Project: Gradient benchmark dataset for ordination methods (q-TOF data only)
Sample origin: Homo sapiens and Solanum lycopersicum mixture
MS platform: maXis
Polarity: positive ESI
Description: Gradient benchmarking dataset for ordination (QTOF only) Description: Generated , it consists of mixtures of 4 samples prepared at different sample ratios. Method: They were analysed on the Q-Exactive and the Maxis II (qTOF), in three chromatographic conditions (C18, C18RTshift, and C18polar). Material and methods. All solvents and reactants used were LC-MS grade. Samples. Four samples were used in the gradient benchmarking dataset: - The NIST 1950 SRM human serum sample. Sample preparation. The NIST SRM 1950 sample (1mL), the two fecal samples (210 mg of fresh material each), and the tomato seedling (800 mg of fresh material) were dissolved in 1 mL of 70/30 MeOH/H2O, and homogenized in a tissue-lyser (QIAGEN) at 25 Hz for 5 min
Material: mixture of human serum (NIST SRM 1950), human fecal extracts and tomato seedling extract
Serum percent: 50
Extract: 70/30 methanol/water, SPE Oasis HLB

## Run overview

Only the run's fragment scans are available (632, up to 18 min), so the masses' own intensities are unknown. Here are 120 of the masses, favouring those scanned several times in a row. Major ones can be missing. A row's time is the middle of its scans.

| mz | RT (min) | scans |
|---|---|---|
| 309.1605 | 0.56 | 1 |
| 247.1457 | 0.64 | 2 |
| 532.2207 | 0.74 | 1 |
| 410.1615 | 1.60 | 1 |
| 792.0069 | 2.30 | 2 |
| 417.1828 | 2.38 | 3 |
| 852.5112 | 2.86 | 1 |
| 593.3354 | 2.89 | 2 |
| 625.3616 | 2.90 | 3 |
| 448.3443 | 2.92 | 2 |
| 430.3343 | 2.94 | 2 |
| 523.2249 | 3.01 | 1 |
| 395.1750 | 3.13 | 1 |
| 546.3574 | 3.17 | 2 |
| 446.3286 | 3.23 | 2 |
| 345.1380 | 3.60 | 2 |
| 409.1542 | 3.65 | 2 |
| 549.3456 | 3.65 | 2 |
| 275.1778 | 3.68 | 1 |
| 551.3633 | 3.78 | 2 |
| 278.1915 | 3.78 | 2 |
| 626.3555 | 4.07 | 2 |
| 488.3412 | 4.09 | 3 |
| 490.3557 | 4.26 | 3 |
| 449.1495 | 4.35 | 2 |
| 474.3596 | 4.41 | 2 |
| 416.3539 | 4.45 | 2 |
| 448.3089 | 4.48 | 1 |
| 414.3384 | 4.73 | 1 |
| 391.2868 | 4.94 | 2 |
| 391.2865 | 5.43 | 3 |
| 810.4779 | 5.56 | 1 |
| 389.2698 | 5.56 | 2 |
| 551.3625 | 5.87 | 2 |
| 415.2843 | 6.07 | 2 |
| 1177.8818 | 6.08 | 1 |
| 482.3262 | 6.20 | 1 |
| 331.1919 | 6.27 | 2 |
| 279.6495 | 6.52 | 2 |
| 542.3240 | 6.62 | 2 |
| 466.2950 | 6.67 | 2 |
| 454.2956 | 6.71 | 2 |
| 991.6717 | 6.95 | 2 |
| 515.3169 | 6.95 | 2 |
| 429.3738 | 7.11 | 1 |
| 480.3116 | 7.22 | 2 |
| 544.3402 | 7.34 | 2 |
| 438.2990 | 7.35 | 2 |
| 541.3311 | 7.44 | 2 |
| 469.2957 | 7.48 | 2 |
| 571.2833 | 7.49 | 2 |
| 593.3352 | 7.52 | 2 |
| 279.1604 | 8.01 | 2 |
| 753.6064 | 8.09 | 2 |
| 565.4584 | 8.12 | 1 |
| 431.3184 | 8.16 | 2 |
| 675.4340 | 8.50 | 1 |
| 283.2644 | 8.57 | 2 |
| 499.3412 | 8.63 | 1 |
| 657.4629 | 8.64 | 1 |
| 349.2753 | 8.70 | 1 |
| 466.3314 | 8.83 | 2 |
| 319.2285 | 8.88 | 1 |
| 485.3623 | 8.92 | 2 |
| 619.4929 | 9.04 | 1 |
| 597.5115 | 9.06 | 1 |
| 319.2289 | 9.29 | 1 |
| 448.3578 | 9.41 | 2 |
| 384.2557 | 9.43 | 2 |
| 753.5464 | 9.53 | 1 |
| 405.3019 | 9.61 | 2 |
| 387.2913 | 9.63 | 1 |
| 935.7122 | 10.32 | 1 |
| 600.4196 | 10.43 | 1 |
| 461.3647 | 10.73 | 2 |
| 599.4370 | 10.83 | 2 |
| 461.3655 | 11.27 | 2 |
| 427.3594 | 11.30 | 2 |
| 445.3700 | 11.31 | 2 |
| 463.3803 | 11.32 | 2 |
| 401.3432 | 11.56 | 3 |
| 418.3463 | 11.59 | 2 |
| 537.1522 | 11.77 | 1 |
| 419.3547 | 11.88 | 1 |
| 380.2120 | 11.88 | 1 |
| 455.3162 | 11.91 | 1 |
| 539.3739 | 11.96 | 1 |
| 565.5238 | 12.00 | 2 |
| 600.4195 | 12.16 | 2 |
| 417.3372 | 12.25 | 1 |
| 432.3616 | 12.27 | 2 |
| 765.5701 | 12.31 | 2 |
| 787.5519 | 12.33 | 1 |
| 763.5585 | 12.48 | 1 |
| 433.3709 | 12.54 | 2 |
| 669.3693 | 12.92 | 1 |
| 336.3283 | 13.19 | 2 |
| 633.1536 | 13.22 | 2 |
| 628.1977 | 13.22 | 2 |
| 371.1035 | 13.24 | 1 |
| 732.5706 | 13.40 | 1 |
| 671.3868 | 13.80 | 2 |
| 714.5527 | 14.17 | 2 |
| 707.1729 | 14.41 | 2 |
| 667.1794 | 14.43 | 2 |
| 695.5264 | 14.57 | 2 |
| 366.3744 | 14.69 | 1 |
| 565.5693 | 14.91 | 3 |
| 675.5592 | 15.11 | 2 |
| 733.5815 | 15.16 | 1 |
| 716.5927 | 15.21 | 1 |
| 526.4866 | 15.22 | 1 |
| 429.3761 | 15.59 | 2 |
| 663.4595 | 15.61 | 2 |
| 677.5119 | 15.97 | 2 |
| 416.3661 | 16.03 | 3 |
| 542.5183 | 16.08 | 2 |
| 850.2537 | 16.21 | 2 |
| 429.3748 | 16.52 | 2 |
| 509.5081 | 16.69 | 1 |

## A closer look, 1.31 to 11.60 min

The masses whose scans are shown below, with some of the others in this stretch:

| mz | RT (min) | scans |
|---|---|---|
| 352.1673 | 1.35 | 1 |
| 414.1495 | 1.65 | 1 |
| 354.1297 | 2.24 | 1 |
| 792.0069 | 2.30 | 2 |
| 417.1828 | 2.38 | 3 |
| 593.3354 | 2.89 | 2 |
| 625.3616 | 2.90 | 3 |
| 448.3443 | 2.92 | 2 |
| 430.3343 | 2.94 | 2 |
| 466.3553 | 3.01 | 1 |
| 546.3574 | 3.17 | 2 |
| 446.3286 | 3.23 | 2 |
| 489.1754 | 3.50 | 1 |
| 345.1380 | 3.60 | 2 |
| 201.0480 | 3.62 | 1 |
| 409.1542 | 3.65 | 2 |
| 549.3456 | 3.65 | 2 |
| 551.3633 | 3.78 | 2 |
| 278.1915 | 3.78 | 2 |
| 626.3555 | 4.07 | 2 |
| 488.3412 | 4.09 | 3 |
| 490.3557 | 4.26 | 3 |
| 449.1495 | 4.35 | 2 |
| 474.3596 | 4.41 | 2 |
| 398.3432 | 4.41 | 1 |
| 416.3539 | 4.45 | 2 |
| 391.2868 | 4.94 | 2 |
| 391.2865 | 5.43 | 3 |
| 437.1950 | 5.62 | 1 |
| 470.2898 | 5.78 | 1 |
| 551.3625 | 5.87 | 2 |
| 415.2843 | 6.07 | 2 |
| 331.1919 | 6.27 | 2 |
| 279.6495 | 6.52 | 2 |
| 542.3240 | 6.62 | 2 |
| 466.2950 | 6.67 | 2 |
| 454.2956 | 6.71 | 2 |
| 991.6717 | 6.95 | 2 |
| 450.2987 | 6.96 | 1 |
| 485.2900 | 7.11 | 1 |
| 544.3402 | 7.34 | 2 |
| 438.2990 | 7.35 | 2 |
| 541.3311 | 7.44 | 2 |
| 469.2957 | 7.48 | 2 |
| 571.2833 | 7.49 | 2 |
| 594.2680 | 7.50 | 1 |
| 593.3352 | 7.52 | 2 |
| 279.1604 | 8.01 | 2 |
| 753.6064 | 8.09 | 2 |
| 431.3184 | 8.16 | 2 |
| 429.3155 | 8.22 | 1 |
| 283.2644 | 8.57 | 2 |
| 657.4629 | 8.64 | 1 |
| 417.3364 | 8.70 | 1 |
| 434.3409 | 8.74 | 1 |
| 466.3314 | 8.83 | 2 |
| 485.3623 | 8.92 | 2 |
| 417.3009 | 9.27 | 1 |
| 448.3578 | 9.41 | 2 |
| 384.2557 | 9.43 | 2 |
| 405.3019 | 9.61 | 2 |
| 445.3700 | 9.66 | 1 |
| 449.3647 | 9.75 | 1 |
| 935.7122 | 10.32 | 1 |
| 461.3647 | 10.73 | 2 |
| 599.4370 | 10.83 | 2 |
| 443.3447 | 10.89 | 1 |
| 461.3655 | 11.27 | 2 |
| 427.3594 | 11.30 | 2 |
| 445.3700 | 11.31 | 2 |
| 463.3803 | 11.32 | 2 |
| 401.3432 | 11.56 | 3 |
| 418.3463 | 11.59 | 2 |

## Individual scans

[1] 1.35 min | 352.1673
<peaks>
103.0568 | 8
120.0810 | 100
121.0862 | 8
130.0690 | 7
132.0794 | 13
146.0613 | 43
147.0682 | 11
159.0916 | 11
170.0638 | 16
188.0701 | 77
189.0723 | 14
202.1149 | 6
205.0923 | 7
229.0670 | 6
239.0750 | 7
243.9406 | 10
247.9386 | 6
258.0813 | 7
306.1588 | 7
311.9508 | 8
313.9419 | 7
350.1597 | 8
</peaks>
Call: [M+H]+ of C20H21N3O3: H-phe-trp-oh, NC(Cc1ccccc1)C(=O)NC(Cc1c[nH]c2ccccc12)C(=O)O, or an isomer much like it. Estimated probability 0.92. Class: Carboxylic acids and derivatives. This scan alone may not settle the call.
Assigned peaks: m/z 120.0810 C8H10N+; m/z 147.0682 C9H9NO+•; m/z 159.0916 C10H11N2+; m/z 188.0701 C11H10NO2+

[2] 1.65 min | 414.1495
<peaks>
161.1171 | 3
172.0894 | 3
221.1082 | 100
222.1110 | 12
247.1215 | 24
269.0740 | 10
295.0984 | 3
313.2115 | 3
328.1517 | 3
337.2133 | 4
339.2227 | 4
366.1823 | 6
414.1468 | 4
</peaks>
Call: Ion C21H24N3O4S+, likely [M+H]+ of C21H23N3O4S; structure open. This scan alone may not settle the call. Estimated probability 0.75.
Assigned peaks: m/z 221.1082 C15H13N2+; m/z 247.1215 C14H17NO3+•; m/z 269.0740 C15H13N2OS+; m/z 366.1823 C21H24N3O3+; m/z 414.1468 C21H24N3O4S+ (precursor)

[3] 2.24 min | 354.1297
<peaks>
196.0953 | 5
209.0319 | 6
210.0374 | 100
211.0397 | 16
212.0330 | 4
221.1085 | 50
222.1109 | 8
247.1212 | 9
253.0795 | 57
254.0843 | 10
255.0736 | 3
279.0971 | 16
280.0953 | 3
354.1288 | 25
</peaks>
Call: Ion C19H20N3O2S+, likely [M+H]+ of C19H19N3O2S; structure open. This scan alone may not settle the call. Estimated probability 0.71.
Assigned peaks: m/z 210.0374 C13H8NS+; m/z 221.1085 C15H13N2+; m/z 253.0795 C15H13N2S+; m/z 354.1288 C19H20N3O2S+ (precursor)

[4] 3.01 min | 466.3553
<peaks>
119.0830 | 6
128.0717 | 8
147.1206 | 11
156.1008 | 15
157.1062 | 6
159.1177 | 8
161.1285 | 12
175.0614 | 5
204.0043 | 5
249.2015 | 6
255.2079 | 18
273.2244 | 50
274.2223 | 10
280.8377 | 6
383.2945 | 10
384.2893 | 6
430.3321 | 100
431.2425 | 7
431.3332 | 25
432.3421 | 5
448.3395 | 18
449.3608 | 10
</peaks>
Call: Tentative composition C27H48NO5+. This ion alone may not settle the call.

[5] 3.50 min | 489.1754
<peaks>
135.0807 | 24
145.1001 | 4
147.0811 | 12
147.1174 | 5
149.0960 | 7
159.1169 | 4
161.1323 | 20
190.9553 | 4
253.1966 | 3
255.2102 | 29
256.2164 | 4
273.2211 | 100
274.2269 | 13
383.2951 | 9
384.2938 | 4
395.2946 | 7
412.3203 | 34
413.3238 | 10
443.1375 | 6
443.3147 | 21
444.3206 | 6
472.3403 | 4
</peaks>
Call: Tentative composition C23H30NaO10+. Estimated probability 0.56.
Assigned peaks: m/z 135.0807 C9H11O+; m/z 147.0811 C10H11O+; m/z 147.1174 C11H15+; m/z 149.0960 C10H13O+; m/z 161.1323 C12H17+; m/z 255.2102 C19H27+; m/z 273.2211 C19H29O+

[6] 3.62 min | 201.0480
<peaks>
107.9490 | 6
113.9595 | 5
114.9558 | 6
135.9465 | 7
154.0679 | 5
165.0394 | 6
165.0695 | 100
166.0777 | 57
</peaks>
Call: [M+H-H2O]+ of C13H11ClO; best candidate, uncertain: 4-Chlorobenzhydrol, OC(c1ccccc1)c1ccc(Cl)cc1. Estimated probability 0.53. Class: Benzene and substituted derivatives.
Candidates for C13H11ClO [M+H-H2O]+, with the chance of each: 4-Chlorobenzhydrol, OC(c1ccccc1)c1ccc(Cl)cc1, p=53%; none of these, p=47%
Assigned peaks: m/z 165.0695 C13H9+; m/z 166.0777 C13H10+•

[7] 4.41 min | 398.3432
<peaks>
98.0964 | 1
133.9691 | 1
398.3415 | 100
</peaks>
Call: The ion is C27H44NO+. Estimated probability 0.94. Class: Steroids and steroid derivatives.
Assigned peaks: m/z 98.0964 C6H12N+; m/z 398.3415 C27H44NO+ (precursor)

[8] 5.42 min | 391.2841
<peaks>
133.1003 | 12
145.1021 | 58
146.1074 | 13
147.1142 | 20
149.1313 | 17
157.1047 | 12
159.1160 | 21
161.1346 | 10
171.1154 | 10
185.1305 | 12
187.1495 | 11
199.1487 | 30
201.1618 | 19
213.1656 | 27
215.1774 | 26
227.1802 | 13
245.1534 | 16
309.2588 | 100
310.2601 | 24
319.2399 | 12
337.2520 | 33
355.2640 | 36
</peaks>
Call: Ion C24H39O4+, likely [M+H]+ of C24H38O4; structure open. Estimated probability 0.86. Class: Steroids and steroid derivatives. This scan alone may not settle the call.
Assigned peaks: m/z 133.1003 C10H13+; m/z 145.1021 C11H13+; m/z 199.1487 C15H19+; m/z 227.1802 C17H23+; m/z 245.1534 C16H21O2+; m/z 309.2588 C23H33+; m/z 337.2520 C24H33O+; m/z 355.2640 C24H35O2+

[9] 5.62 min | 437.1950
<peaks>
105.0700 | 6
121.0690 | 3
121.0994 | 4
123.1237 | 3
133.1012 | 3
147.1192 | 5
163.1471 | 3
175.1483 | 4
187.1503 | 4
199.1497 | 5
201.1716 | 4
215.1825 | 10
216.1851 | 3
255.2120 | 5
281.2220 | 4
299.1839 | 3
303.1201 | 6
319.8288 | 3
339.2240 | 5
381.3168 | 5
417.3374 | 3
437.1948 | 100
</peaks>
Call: Tentative composition C24H30NaO6+.

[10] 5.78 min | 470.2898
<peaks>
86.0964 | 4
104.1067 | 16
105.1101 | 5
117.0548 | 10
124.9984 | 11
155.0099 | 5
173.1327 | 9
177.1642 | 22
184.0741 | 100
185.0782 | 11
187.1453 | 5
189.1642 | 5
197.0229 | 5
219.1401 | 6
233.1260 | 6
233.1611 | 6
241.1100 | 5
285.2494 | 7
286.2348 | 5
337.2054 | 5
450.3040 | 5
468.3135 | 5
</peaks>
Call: Tentative composition C21H45NO8P+. Estimated probability 0.66.
Candidates for C21H44NO8P [M+H]+, with the chance of each: CCCCCCCCOCC(COP(=O)([O-])OCC[N+](C)(C)C)OCCCCC(=O)O, p=15%; none of these, p=85%
Assigned peaks: m/z 86.0964 C5H12N+; m/z 104.1067 C5H14NO+; m/z 117.0548 C5H9O3+; m/z 155.0099 C3H8O5P+; m/z 173.1327 C13H17+; m/z 177.1642 C13H21+; m/z 184.0741 C5H15NO4P+; m/z 189.1642 C14H21+

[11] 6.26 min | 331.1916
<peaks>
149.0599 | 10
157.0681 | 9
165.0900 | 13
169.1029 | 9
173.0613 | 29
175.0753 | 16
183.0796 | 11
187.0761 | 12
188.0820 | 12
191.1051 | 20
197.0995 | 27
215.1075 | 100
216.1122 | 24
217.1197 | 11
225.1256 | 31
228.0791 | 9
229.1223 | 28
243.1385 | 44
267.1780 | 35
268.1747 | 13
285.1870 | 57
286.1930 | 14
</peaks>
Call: The ion is C20H27O4+. This scan alone may not settle the call.

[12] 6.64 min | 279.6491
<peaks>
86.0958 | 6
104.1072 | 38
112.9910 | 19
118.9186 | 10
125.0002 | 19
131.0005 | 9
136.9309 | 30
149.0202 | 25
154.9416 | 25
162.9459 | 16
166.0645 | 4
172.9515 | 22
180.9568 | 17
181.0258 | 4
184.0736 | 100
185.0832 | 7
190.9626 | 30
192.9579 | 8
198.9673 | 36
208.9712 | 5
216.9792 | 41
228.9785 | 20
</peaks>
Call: No confident formula. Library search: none.

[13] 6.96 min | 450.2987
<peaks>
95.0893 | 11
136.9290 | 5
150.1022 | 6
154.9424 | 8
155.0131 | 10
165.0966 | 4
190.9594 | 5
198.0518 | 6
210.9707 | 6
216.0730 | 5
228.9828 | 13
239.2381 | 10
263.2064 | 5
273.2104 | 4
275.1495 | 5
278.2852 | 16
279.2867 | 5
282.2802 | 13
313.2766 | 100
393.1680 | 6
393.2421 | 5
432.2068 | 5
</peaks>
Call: Tentative composition C22H45NO6P+. This scan alone may not settle the call.

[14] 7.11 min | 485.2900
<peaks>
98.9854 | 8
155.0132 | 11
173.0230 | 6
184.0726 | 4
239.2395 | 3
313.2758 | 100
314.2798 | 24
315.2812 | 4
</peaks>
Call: The ion is C22H46O9P+. This ion alone may not settle the call.

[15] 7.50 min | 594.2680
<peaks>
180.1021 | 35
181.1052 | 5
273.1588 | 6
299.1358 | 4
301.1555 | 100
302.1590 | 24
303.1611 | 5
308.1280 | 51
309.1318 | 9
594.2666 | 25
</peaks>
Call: Tentative formulas, best first: C28H40N3O11+ 0.14. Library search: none.

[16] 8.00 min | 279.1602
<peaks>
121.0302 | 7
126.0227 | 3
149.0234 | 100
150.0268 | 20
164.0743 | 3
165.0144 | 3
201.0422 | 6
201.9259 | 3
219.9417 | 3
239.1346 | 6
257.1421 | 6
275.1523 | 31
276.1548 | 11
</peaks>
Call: Ion C16H23O4+, likely [M+H]+ of C16H22O4; structure open. Estimated probability 0.88. Class: Benzene and substituted derivatives.
Candidates for C16H22O4 [M+H]+, with the chance of each: Octyl hydrogen phthalate, CCCCCCCCOC(=O)c1ccccc1C(=O)O, p=19%; Dibutyl phthalate, CCCCOC(=O)c1ccccc1C(=O)OCCCC, p=9%; Diisobutyl phthalate, CC(C)COC(=O)c1ccccc1C(=O)OCC(C)C, p=4%; none of these, p=68%
Assigned peaks: m/z 149.0234 C8H5O3+

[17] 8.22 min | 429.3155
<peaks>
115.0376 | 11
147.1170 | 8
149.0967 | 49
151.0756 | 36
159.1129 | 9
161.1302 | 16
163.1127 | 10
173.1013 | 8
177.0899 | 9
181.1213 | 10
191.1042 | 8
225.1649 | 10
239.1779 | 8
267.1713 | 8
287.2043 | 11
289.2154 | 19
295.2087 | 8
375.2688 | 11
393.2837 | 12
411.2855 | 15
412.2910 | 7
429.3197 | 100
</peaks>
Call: Low-mass fragments fit 163.1127 C11H15O+, 159.1129 C7H15N2O2+, 149.0967 C10H13O+, 147.1170 C11H15+. No confident formula. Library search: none.

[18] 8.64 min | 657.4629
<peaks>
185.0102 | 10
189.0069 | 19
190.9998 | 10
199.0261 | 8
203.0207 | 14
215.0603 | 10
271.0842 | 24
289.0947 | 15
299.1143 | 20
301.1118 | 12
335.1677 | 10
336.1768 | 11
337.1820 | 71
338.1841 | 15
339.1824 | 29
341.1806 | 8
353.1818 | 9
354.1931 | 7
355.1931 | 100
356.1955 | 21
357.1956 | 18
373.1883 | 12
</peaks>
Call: Tentative formulas, best first: C35H66N2O7P+ 0.42. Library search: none.

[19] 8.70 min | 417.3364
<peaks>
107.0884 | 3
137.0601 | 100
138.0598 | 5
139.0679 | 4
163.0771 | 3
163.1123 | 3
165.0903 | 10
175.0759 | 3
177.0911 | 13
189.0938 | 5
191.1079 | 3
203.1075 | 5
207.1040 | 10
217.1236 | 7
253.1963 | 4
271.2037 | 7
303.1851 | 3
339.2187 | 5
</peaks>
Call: Tentative formulas, best first: C27H45O3+ 0.22. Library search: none.

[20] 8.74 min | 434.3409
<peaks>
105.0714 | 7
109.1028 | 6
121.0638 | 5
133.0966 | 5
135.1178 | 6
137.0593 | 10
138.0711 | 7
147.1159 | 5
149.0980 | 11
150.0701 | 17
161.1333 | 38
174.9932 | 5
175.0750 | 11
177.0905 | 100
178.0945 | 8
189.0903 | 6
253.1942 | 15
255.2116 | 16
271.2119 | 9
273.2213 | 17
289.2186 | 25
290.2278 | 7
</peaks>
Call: Low-mass fragments fit 161.1333 C12H17+, 133.0966 C5H13N2O2+. Tentative formulas, best first: C23H49NO4P+ 0.14. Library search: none.

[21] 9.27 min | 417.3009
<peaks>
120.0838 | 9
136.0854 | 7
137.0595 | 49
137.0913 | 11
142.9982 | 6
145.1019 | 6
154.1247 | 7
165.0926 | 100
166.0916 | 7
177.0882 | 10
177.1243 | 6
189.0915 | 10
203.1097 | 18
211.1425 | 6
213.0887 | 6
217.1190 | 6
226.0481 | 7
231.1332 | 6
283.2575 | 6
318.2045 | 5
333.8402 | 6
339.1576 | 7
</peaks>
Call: Low-mass fragments fit 145.1019 C11H13+, 142.9982 C5H3O5+. No confident formula. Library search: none.

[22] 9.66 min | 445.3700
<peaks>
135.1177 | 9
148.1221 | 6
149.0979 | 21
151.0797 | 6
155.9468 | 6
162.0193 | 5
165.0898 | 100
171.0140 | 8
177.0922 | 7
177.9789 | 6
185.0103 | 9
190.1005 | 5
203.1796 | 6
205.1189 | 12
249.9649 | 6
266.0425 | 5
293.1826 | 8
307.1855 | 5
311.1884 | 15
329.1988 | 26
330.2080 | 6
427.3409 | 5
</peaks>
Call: Ion C29H49O3+, likely [M+H]+ of C29H48O3; structure open.

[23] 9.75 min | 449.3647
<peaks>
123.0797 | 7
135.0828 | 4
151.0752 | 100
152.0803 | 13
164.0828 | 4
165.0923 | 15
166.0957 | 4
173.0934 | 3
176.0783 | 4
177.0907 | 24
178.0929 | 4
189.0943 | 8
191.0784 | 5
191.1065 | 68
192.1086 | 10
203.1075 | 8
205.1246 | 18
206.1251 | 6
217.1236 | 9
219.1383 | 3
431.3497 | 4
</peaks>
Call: Tentative composition C28H49O4+. This ion alone may not settle the call. Estimated probability 0.74.
Assigned peaks: m/z 123.0797 C8H11O+; m/z 151.0752 C9H11O2+; m/z 177.0907 C11H13O2+; m/z 191.1065 C12H15O2+; m/z 203.1075 C13H15O2+; m/z 217.1236 C14H17O2+

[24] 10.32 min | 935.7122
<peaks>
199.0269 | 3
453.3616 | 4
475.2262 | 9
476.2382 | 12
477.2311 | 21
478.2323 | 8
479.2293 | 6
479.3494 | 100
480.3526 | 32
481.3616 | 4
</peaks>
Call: Tentative composition C60H96NaO6+. Estimated probability 0.81.
Assigned peaks: m/z 479.3494 C30H48NaO3+

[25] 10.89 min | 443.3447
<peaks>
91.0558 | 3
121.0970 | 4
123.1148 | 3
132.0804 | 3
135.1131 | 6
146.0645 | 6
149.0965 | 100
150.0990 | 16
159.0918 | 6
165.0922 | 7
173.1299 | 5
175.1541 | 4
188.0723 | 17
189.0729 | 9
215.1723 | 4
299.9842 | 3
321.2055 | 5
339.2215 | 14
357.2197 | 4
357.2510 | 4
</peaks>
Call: Low-mass fragments fit 159.0918 C10H11N2+, 149.0965 C10H13O+, 135.1131 C5H15N2O2+. No confident formula. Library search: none.

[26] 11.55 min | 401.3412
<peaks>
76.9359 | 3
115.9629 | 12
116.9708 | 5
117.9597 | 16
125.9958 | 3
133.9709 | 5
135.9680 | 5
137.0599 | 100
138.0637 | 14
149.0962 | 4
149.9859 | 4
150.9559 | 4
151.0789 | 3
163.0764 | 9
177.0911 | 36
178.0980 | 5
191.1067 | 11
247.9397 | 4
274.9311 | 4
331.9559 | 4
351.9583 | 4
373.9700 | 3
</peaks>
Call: Tentative composition C27H45O2+. This scan alone may not settle the call. Estimated probability 0.83.
Candidates for C27H44O2 [M+H]+, with the chance of each: CC(=CCCC(C)CCCC1(C)CCc2cc(O)cc(C)c2O1)CCCC(C)C, p=10%; CC(C)=CCCC(C)CCCC(C)CCCC1(C)CCc2cc(O)cc(C)c2O1, p=10%; CC(=CCCC1(C)CCc2cc(O)cc(C)c2O1)CCCC(C)CCCC(C)C, p=5%; none of these, p=75%
Assigned peaks: m/z 137.0599 C8H9O2+; m/z 163.0764 C10H11O2+; m/z 177.0911 C11H13O2+; m/z 191.1067 C12H15O2+

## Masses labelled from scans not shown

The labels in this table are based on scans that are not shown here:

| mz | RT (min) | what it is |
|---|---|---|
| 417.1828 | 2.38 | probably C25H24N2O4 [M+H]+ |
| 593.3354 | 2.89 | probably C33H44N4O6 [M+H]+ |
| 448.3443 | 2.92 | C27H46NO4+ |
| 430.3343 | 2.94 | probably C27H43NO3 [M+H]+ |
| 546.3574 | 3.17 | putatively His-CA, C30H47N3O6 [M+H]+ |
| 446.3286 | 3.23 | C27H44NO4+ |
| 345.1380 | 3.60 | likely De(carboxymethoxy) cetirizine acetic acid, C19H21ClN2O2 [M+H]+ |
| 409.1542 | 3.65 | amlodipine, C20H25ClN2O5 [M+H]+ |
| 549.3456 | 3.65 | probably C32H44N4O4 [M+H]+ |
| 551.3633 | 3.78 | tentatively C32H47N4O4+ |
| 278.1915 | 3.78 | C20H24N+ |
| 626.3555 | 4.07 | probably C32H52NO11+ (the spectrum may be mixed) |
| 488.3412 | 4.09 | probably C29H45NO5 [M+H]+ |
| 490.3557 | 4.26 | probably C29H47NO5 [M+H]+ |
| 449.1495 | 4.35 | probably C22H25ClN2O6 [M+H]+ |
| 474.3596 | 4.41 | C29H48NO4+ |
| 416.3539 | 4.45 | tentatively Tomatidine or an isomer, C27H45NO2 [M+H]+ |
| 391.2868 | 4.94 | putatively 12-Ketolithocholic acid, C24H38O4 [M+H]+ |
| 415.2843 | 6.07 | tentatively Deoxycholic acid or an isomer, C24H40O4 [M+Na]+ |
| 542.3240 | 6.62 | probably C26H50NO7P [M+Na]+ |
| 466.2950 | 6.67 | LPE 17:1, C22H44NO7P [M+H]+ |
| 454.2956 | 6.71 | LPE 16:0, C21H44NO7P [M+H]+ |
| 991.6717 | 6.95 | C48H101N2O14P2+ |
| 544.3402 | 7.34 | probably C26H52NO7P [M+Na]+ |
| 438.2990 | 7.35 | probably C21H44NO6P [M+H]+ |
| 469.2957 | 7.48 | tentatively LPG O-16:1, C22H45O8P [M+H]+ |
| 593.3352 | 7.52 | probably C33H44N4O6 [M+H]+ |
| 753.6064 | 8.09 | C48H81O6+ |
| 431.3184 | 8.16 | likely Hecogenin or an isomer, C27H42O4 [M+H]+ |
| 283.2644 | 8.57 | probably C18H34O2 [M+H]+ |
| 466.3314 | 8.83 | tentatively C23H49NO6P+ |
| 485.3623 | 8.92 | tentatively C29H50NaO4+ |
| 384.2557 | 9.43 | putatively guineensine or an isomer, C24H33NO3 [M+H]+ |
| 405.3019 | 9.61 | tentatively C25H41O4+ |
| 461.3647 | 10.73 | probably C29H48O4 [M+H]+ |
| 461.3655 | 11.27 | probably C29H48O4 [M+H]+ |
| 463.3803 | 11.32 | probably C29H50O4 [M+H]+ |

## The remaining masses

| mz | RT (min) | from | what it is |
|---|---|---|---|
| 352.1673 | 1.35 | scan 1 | likely H-phe-trp-oh or an isomer, C20H21N3O3 [M+H]+ |
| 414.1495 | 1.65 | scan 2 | probably C21H23N3O4S [M+H]+ |
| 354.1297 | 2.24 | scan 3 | probably C19H19N3O2S [M+H]+ |
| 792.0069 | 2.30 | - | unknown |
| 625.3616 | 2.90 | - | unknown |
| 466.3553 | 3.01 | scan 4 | tentatively C27H48NO5+ |
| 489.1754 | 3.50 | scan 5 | tentatively C23H30NaO10+ |
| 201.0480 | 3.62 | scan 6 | tentatively 4-Chlorobenzhydrol, C13H11ClO [M+H-H2O]+ |
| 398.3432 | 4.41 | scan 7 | C27H44NO+ |
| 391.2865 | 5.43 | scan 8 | probably C24H38O4 [M+H]+ |
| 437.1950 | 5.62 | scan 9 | tentatively C24H30NaO6+ |
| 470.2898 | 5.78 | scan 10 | tentatively C21H45NO8P+ |
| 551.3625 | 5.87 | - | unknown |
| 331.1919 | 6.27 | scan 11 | probably C20H27O4+ |
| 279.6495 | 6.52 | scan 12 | unknown |
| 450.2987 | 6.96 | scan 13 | tentatively C22H45NO6P+ |
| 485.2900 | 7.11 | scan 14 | probably C22H46O9P+ |
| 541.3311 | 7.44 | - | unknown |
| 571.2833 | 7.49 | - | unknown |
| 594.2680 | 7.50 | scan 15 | unknown |
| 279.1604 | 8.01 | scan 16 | probably C16H22O4 [M+H]+ |
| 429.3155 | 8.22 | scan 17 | unknown |
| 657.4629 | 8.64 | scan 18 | unknown |
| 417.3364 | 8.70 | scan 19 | unknown |
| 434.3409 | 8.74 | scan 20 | unknown |
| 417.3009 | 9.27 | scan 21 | unknown |
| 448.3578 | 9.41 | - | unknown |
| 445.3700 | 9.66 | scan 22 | probably C29H48O3 [M+H]+ |
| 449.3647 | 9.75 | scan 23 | tentatively C28H49O4+ |
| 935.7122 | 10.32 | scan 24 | tentatively C60H96NaO6+ |
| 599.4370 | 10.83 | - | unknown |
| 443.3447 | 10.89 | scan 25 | unknown |
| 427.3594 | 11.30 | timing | probably [M+H-2H2O]+ of the molecule that gives 463.3803 (C29H50O4) |
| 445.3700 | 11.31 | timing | probably [M+H-H2O]+ of the molecule that gives 463.3803 (C29H50O4) |
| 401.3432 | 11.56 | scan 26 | tentatively C27H45O2+ |
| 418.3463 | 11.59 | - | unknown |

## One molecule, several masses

- At 11.32 min, 3 masses probably come from one molecule, C29H50O4: 463.3803 [M+H]+, 445.3700 [M+H-H2O]+ and 427.3594 [M+H-2H2O]+.